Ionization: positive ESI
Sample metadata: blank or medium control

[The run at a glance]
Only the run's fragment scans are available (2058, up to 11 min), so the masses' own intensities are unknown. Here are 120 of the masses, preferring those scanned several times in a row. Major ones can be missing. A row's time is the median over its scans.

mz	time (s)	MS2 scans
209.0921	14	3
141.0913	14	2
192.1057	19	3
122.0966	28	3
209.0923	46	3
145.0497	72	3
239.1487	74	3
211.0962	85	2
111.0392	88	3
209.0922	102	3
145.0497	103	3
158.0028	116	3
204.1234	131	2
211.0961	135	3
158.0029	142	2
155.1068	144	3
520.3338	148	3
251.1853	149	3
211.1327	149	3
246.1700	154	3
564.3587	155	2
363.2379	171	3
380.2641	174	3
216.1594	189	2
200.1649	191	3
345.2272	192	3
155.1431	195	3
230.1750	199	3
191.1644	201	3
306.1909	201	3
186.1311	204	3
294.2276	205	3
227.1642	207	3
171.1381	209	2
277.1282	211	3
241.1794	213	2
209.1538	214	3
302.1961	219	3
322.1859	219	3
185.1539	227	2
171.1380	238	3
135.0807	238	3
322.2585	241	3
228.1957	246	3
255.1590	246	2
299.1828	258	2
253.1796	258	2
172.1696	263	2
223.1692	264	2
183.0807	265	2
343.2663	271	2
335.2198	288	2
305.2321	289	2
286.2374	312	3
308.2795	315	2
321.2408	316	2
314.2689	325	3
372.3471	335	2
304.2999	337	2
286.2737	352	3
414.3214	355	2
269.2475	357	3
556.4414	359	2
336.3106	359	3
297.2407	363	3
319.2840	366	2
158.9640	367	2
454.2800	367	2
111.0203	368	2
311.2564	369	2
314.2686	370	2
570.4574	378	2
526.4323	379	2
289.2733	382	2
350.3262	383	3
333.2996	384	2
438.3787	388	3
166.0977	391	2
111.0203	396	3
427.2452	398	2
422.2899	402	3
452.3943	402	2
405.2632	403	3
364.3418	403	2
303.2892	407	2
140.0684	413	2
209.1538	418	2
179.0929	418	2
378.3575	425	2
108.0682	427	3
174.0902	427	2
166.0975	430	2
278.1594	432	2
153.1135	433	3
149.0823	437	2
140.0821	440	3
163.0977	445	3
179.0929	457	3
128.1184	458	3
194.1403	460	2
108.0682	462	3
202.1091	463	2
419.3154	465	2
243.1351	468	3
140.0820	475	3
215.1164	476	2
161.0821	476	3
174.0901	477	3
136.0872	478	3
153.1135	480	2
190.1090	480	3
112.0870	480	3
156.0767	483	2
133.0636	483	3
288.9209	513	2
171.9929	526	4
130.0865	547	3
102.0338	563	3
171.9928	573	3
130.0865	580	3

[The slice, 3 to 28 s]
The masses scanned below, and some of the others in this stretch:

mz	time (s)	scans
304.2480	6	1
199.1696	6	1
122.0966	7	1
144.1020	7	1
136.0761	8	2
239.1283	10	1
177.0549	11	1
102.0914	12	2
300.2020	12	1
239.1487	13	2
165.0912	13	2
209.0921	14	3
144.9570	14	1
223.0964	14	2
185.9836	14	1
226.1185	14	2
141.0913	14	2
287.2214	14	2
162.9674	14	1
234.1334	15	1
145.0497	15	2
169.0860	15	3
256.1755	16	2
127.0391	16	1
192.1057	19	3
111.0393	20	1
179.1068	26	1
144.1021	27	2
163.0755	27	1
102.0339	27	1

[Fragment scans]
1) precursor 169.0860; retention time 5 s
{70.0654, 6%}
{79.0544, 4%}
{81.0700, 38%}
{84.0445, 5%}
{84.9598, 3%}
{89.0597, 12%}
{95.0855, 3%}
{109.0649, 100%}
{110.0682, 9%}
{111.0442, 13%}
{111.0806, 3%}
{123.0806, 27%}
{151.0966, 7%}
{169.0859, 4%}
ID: The ion is C9H13O3+.
Peak formulas, by exact mass:
- 81.0700 C6H9+ (loss of C3H4O3)
- 89.0597 C4H9O2+ (loss of C5H4O)
- 109.0649 C7H9O+ (loss of C2H4O2)
- 111.0442 C6H7O2+ (loss of C3H6O)
- 169.0859 C9H13O3+ (precursor)

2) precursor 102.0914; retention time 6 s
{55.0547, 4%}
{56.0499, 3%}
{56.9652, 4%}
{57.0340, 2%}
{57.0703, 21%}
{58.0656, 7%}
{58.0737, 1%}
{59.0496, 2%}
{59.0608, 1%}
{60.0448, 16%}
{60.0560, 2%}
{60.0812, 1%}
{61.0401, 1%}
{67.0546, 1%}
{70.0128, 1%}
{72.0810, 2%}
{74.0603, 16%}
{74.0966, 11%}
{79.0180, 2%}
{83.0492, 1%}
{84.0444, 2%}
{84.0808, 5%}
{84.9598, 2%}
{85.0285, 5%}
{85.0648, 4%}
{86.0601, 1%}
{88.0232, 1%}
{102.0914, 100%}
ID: The ion is C5H12NO+.
Peak formulas, by exact mass:
- 55.0547 C4H7+ (loss of CH5NO)
- 56.0499 C3H6N+ (loss of C2H6O)
- 57.0340 C3H5O+ (loss of C2H7N)
- 57.0703 C4H9+ (loss of CH3NO)
- 58.0656 C3H8N+ (loss of C2H4O)
- 59.0496 C3H7O+ (loss of C2H5N)
- 60.0448 C2H6NO+ (loss of C3H6)
- 60.0812 C3H10N+ (loss of C2H2O)
- 72.0810 C4H10N+ (loss of CH2O)
- 74.0603 C3H8NO+ (loss of C2H4)
- 74.0966 C4H12N+ (loss of CO)
- 84.0808 C5H10N+ (loss of H2O)
- 85.0648 C5H9O+ (loss of NH3)
- 86.0601 C4H8NO+ (loss of CH4)
- 102.0914 C5H12NO+ (precursor)

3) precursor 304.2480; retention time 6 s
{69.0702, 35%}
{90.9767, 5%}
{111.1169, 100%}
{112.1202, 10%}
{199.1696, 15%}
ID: Likely 2,2,4-Trimethyl-1,3-pentadienol diisobutyrate, CC(C)C(=O)OCC(C)(C)C(OC(=O)C(C)C)C(C)C (C16H30O4, [M+NH4]+). Likely class: Carboxylic acids and derivatives.
Ranked candidates for C16H30O4 [M+NH4]+:
- 2,2,4-Trimethyl-1,3-pentadienol diisobutyrate, CC(C)C(=O)OCC(C)(C)C(OC(=O)C(C)C)C(C)C: 0.86
- (3-butanoyloxy-2,2,4-trimethylpentyl) butanoate, CCCC(=O)OCC(C)(C)C(OC(=O)CCC)C(C)C: 0.04
- none of these: 0.10
Peak formulas, by exact mass:
- 69.0702 C5H9+
- 111.1169 C8H15+
- 199.1696 C12H23O2+

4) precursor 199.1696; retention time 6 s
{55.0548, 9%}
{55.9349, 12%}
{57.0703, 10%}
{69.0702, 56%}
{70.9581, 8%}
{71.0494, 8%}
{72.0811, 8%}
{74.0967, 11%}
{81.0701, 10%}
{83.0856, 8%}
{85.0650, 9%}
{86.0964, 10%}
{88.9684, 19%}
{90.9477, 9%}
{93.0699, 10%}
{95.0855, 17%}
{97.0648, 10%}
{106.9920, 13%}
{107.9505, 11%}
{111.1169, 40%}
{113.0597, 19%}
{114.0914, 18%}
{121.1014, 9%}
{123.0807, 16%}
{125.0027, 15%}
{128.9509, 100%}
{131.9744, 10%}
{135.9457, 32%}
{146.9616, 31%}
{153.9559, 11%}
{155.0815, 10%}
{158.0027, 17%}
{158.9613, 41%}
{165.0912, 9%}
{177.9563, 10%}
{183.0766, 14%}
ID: Fragments with one fitting formula: 113.0597 C6H9O2+, 111.1169 C8H15+, 97.0648 C6H9O+, 95.0855 C7H11+, 85.0650 C5H9O+, 83.0856 C6H11+, 81.0701 C6H9+, 71.0494 C4H7O+, 69.0702 C5H9+, 57.0703 C4H9+, 55.0548 C4H7+.

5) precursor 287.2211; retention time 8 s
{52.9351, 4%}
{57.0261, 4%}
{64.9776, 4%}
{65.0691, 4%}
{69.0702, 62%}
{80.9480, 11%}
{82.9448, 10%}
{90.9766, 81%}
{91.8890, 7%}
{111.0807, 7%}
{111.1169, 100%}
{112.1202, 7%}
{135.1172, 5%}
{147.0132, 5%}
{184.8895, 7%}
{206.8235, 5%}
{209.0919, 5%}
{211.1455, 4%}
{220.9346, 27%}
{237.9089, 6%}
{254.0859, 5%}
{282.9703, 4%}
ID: Likely 2,2,4-Trimethyl-1,3-pentadienol diisobutyrate, CC(C)C(=O)OCC(C)(C)C(OC(=O)C(C)C)C(C)C (C16H30O4, [M+H]+). Likely class: Carboxylic acids and derivatives.
Ranked candidates for C16H30O4 [M+H]+:
- 2,2,4-Trimethyl-1,3-pentadienol diisobutyrate, CC(C)C(=O)OCC(C)(C)C(OC(=O)C(C)C)C(C)C: 0.78
- 2,4,4-trimethylpentane-1,3-diyl bis(2-methylpropanoate), CC(C)C(=O)OCC(C)C(OC(=O)C(C)C)C(C)(C)C: 0.05
- none of these: 0.17
Peak formulas, by exact mass:
- 69.0702 C5H9+
- 111.0807 C7H11O+
- 111.1169 C8H15+
- 135.1172 C10H15+

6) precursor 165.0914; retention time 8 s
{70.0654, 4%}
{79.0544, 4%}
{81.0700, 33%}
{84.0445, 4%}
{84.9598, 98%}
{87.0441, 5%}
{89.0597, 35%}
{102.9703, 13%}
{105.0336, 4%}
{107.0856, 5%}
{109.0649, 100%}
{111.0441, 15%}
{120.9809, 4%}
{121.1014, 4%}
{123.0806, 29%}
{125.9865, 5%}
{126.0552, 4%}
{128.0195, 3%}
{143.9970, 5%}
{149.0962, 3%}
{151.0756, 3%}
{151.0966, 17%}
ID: The ion is C10H13O2+.
Ranked candidates for C10H12O2 [M+H]+:
- Benzyl propionate, CCC(=O)OCc1ccccc1: 0.04
- 4-(4-Hydroxyphenyl)butan-2-one, CC(=O)CCc1ccc(O)cc1: 0.03
- 1-phenylethyl acetate, CC(=O)OC(C)c1ccccc1: 0.03
- none of these: 0.90
Peak formulas, by exact mass:
- 81.0700 C6H9+ (loss of C4H4O2)
- 87.0441 C4H7O2+ (loss of C6H6)
- 107.0856 C8H11+ (loss of C2H2O2)
- 109.0649 C7H9O+ (loss of C3H4O)
- 111.0441 C6H7O2+ (loss of C4H6)

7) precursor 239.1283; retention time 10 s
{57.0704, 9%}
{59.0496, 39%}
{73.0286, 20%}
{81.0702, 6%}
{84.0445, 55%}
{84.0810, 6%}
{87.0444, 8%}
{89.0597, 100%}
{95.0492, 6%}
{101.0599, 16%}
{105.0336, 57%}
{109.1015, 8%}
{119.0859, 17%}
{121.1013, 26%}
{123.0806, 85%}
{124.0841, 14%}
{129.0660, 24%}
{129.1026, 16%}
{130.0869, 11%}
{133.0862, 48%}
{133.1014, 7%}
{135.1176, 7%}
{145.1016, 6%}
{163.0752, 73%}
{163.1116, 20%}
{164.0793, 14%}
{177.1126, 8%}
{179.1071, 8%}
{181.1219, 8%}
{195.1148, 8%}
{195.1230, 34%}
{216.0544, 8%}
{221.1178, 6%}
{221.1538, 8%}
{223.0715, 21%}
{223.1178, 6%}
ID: Fragments with one fitting formula: 163.1116 C11H15O+, 145.1016 C11H13+, 133.1014 C10H13+, 133.0862 C6H13O3+, 130.0869 C6H12NO2+, 129.1026 C6H13N2O+, 121.1013 C9H13+, 119.0859 C9H11+, 109.1015 C8H13+, 101.0599 C5H9O2+, 95.0492 C6H7O+, 89.0597 C4H9O2+, 87.0444 C4H7O2+, 84.0810 C5H10N+, 81.0702 C6H9+, 73.0286 C3H5O2+, 59.0496 C3H7O+, 57.0704 C4H9+. Often a marker: 133.0862 (polyethylene glycol unit), 89.0597 (polyethylene glycol unit); isomers are possible.

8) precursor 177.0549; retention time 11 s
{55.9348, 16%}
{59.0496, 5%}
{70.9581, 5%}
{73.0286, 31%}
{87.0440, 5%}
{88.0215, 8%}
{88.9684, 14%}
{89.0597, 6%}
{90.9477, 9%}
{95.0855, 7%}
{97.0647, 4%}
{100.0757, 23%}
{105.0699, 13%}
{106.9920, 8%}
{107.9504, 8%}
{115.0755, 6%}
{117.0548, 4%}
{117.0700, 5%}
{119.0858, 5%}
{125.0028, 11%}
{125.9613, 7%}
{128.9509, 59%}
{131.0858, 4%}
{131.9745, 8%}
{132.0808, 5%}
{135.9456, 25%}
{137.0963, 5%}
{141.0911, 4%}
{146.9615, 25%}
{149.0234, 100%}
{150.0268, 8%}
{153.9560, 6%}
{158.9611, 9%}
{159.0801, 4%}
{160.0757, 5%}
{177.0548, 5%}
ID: The ion is C10H9O3+. May be an in-source fragment.

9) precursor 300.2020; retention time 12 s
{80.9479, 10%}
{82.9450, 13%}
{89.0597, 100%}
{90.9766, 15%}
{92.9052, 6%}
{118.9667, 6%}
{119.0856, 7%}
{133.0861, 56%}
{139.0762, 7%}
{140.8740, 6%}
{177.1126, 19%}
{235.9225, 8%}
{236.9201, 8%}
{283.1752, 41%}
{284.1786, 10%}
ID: Hexaethylene glycol, OCCOCCOCCOCCOCCOCCO; C12H26O7, [M+NH4]+. No standard was run. Likely class: Organooxygen compounds.
Ranked candidates for C12H26O7 [M+NH4]+:
- Hexaethylene glycol, OCCOCCOCCOCCOCCOCCO: 0.92
- none of these: 0.08
Peak formulas, by exact mass:
- 89.0597 C4H9O2+
- 119.0856 C9H11+
- 133.0861 C6H13O3+
- 139.0762 C8H11O2+
- 283.1752 C12H27O7+ (loss of NH3)

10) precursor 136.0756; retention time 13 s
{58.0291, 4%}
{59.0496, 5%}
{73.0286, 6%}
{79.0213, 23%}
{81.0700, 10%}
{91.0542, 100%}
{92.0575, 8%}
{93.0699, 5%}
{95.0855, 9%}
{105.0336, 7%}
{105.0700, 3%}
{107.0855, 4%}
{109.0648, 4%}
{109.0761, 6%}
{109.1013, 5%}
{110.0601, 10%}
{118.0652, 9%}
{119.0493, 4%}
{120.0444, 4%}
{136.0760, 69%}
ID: The ion is C8H10NO+.
Peak formulas, by exact mass:
- 58.0291 C2H4NO+ (loss of C6H6)
- 59.0496 C3H7O+ (loss of C5H3N)
- 81.0700 C6H9+ (loss of C2HNO)
- 91.0542 C7H7+ (loss of CH3NO)
- 93.0699 C7H9+ (loss of HNCO)
- 105.0336 C7H5O+ (loss of CH5N)
- 110.0601 C6H8NO+ (loss of C2H2)
- 118.0652 C8H8N+ (loss of H2O)
- 120.0444 C7H6NO+ (loss of CH4)
- 136.0760 C8H10NO+ (precursor)

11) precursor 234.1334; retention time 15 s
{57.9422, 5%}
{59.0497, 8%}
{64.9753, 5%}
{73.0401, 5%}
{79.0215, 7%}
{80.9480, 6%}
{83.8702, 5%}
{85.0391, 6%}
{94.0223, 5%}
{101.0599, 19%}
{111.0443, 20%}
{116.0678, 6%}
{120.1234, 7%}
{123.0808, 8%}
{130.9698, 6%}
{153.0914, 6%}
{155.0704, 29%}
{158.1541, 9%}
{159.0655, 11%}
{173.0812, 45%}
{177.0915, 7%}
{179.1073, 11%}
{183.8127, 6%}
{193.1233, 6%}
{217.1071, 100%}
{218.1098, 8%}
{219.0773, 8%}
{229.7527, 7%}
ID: The ion is C10H20NO5+.
Peak formulas, by exact mass:
- 59.0497 C3H7O+
- 101.0599 C5H9O2+
- 111.0443 C6H7O2+
- 153.0914 C9H13O2+
- 155.0704 C8H11O3+
- 159.0655 C7H11O4+ (loss of C3H9NO)
- 173.0812 C8H13O4+ (loss of C2H7NO)
- 217.1071 C10H17O5+ (loss of NH3)

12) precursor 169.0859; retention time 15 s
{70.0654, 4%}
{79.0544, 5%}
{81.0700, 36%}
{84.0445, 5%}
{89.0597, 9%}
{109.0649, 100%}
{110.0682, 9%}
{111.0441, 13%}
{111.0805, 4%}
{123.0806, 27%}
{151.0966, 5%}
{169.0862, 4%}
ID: The ion is C9H13O3+.
Peak formulas, by exact mass:
- 79.0544 C6H7+ (loss of C3H6O3)
- 81.0700 C6H9+ (loss of C3H4O3)
- 89.0597 C4H9O2+ (loss of C5H4O)
- 109.0649 C7H9O+ (loss of C2H4O2)
- 111.0441 C6H7O2+ (loss of C3H6O)
- 169.0862 C9H13O3+ (precursor)

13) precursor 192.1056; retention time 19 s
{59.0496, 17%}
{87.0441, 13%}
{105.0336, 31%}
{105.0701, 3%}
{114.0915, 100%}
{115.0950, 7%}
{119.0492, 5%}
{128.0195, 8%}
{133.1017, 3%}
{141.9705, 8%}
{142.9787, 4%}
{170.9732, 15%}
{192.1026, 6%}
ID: Fragments with one fitting formula: 114.0915 C6H12NO+, 87.0441 C4H7O2+, 59.0496 C3H7O+. Ranked ion formulas (unconfirmed): C8H18NO2S+ 0.31.

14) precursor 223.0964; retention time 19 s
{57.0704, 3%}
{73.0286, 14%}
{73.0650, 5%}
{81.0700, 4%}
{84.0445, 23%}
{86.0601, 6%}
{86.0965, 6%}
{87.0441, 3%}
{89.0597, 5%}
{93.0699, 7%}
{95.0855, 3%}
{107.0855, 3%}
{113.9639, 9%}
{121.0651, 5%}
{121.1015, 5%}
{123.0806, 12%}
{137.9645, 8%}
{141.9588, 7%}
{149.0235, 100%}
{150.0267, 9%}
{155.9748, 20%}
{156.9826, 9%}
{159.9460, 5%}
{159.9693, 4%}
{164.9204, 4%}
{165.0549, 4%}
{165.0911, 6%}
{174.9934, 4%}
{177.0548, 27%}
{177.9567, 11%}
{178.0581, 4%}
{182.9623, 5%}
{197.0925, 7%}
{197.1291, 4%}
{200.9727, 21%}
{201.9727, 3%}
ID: [M+H]+ of C12H14O4; best candidate, uncertain: Diethyl phthalate, CCOC(=O)c1ccccc1C(=O)OCC.
Ranked candidates for C12H14O4 [M+H]+:
- Diethyl phthalate, CCOC(=O)c1ccccc1C(=O)OCC: 0.57
- Monobutyl phthalate, CCCCOC(=O)c1ccccc1C(=O)O: 0.07
- none of these: 0.36
Peak formulas, by exact mass:
- 73.0286 C3H5O2+
- 73.0650 C4H9O+
- 89.0597 C4H9O2+
- 93.0699 C7H9+
- 121.0651 C8H9O+
- 121.1015 C9H13+
- 149.0235 C8H5O3+ (loss of C4H10O)
- 165.0549 C9H9O3+ (loss of C3H6O)
- 165.0911 C10H13O2+ (loss of C2H2O2)
- 177.0548 C10H9O3+ (loss of C2H6O)

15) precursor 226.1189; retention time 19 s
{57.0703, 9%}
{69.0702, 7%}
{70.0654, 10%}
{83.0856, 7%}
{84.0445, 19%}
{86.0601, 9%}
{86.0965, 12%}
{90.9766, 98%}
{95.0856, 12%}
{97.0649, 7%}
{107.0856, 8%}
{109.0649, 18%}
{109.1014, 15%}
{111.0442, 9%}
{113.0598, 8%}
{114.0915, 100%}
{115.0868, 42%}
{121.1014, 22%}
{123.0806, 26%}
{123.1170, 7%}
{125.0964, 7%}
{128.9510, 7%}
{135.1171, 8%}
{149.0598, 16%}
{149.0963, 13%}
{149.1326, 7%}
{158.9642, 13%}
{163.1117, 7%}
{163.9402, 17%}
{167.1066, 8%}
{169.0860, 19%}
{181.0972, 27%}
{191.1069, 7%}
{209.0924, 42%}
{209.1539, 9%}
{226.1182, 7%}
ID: Likely formula C10H15N3O3 ([M+H]+, ion C10H16N3O3+). Likely class: Carboxylic acids and derivatives.
Peak formulas, by exact mass:
- 57.0703 C4H9+
- 69.0702 C5H9+
- 70.0654 C4H8N+
- 83.0856 C6H11+
- 84.0445 C4H6NO+
- 86.0601 C4H8NO+
- 86.0965 C5H12N+
- 95.0856 C7H11+
- 97.0649 C6H9O+
- 107.0856 C8H11+
- 109.0649 C7H9O+
- 109.1014 C8H13+
- 111.0442 C6H7O2+
- 113.0598 C6H9O2+
- 114.0915 C6H12NO+
- 115.0868 C5H11N2O+
- 121.1014 C9H13+
- 123.1170 C9H15+
- 125.0964 C8H13O+
- 149.0598 C9H9O2+ (loss of CH7N3O)
- 169.0860 C9H13O3+ (loss of CH3N3)
- 181.0972 C9H13N2O2+ (loss of CH3NO)
- 209.0924 C10H13N2O3+ (loss of NH3)
- 226.1182 C10H16N3O3+ (precursor)

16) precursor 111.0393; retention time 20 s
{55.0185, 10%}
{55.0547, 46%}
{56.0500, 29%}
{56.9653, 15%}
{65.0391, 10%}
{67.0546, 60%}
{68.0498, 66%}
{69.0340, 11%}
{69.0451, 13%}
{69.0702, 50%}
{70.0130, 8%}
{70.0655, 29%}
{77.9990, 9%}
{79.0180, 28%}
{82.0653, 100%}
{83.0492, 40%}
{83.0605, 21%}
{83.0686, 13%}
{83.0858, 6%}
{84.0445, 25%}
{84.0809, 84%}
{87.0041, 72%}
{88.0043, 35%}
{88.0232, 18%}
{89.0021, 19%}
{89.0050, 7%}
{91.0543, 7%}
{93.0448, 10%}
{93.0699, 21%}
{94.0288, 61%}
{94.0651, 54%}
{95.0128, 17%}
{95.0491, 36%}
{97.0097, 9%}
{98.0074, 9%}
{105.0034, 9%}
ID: No confident match or formula.

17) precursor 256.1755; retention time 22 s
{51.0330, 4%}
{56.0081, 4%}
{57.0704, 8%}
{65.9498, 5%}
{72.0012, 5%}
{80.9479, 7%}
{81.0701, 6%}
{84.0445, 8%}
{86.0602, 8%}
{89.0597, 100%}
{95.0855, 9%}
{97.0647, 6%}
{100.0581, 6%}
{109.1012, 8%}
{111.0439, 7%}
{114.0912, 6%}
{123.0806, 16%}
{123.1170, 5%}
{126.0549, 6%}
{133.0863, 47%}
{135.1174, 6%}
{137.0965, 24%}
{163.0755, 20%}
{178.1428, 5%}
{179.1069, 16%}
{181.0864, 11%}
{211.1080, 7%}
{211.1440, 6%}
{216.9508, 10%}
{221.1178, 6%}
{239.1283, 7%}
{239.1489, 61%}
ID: Best ion formula, uncertain: C10H26NO6+.
Ranked candidates for C10H22O6 [M+NH4]+:
- pentaethylene glycol, OCCOCCOCCOCCOCCO: 0.37
- none of these: 0.63
Peak formulas, by exact mass:
- 57.0704 C4H9+
- 81.0701 C6H9+
- 89.0597 C4H9O2+
- 95.0855 C7H11+
- 97.0647 C6H9O+
- 109.1012 C8H13+
- 111.0439 C6H7O2+
- 123.1170 C9H15+
- 133.0863 C6H13O3+
- 137.0965 C9H13O+
- 239.1489 C10H23O6+ (loss of NH3)

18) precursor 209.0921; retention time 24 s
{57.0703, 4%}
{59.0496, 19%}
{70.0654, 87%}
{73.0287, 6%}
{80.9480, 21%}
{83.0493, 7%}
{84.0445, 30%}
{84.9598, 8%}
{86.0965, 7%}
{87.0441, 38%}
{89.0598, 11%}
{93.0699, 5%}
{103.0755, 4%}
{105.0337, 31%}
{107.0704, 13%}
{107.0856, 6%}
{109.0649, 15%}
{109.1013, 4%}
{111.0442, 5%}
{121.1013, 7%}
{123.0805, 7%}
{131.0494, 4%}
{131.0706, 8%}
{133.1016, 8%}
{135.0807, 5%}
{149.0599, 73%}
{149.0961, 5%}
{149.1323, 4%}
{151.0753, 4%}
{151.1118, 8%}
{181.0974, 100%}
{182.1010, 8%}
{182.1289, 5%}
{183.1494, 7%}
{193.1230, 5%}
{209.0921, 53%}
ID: Comes out with scan 15, and together they fit one molecule, C10H15N3O3, as [M+H]+ there and [M+H-NH3]+ here. So this ion is probably C10H13N2O3+.
Peak formulas, by exact mass:
- 57.0703 C4H9+
- 59.0496 C3H7O+
- 70.0654 C4H8N+
- 73.0287 C3H5O2+
- 83.0493 C5H7O+
- 84.0445 C4H6NO+
- 87.0441 C4H7O2+
- 89.0598 C4H9O2+
- 93.0699 C7H9+
- 105.0337 C7H5O+
- 107.0856 C8H11+
- 109.0649 C7H9O+
- 111.0442 C6H7O2+ (loss of C4H6N2O)
- 121.1013 C9H13+ (loss of CN2O3)
- 131.0494 C9H7O+ (loss of CH6N2O2)
- 131.0706 C6H11O3+ (loss of C4H2N2)
- 135.0807 C9H11O+ (loss of CH2N2O2)
- 149.0599 C9H9O2+ (loss of CH4N2O)
- 151.0753 C9H11O2+ (loss of CH2N2O)
- 181.0974 C9H13N2O2+ (loss of CO)
- 209.0921 C10H13N2O3+ (precursor)

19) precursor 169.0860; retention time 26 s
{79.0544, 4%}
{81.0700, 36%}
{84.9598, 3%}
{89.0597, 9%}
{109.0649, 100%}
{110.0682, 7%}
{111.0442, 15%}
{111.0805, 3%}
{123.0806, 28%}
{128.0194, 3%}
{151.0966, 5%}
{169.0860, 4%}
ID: The ion is C9H13O3+.
Peak formulas, by exact mass:
- 79.0544 C6H7+ (loss of C3H6O3)
- 81.0700 C6H9+ (loss of C3H4O3)
- 89.0597 C4H9O2+ (loss of C5H4O)
- 109.0649 C7H9O+ (loss of C2H4O2)
- 111.0442 C6H7O2+ (loss of C3H6O)
- 169.0860 C9H13O3+ (precursor)

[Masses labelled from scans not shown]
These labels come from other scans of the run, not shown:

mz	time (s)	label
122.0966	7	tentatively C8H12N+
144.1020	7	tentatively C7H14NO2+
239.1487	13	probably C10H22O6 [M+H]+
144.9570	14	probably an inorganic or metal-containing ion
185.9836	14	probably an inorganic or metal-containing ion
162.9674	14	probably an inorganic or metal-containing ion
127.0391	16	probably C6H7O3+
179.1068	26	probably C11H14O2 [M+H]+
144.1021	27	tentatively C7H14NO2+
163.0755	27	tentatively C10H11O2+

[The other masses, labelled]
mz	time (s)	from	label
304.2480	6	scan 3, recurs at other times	likely 2,2,4-Trimethyl-1,3-pentadienol diisobutyrate, C16H30O4 [M+NH4]+, usually a lab contaminant (perhaps background, or a peak's tail)
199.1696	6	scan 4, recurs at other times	not assigned (perhaps background, or a peak's tail)
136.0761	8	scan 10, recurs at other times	C8H10NO+ (perhaps background, or a peak's tail)
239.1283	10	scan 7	not assigned
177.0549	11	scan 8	probably C10H9O3+
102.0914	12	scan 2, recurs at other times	C5H12NO+ (perhaps background, or a peak's tail)
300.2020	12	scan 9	Hexaethylene glycol, C12H26O7 [M+NH4]+, usually a lab contaminant
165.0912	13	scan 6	C10H13O2+
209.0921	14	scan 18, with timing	probably [M+H-NH3]+ of the molecule that gives 226.1185 (C10H15N3O3)
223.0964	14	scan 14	tentatively Diethyl phthalate, C12H14O4 [M+H]+, usually a lab contaminant
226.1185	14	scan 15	probably C10H15N3O3 [M+H]+
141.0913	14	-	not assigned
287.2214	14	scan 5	likely 2,2,4-Trimethyl-1,3-pentadienol diisobutyrate, C16H30O4 [M+H]+, usually a lab contaminant
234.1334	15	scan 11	C10H20NO5+
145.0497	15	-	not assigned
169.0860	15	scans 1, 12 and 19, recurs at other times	C9H13O3+ (perhaps background, or a peak's tail)
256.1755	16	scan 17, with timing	probably [M+NH4]+ of the molecule that gives 239.1487 (C10H22O6)
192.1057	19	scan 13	not assigned
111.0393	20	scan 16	not assigned
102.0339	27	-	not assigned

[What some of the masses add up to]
- At 13 s, 2 masses probably come from one molecule, C10H22O6: 239.1487 [M+H]+ and 256.1755 [M+NH4]+.
- At 14 s, 2 masses probably come from one molecule, C10H15N3O3: 226.1185 [M+H]+ and 209.0921 [M+H-NH3]+.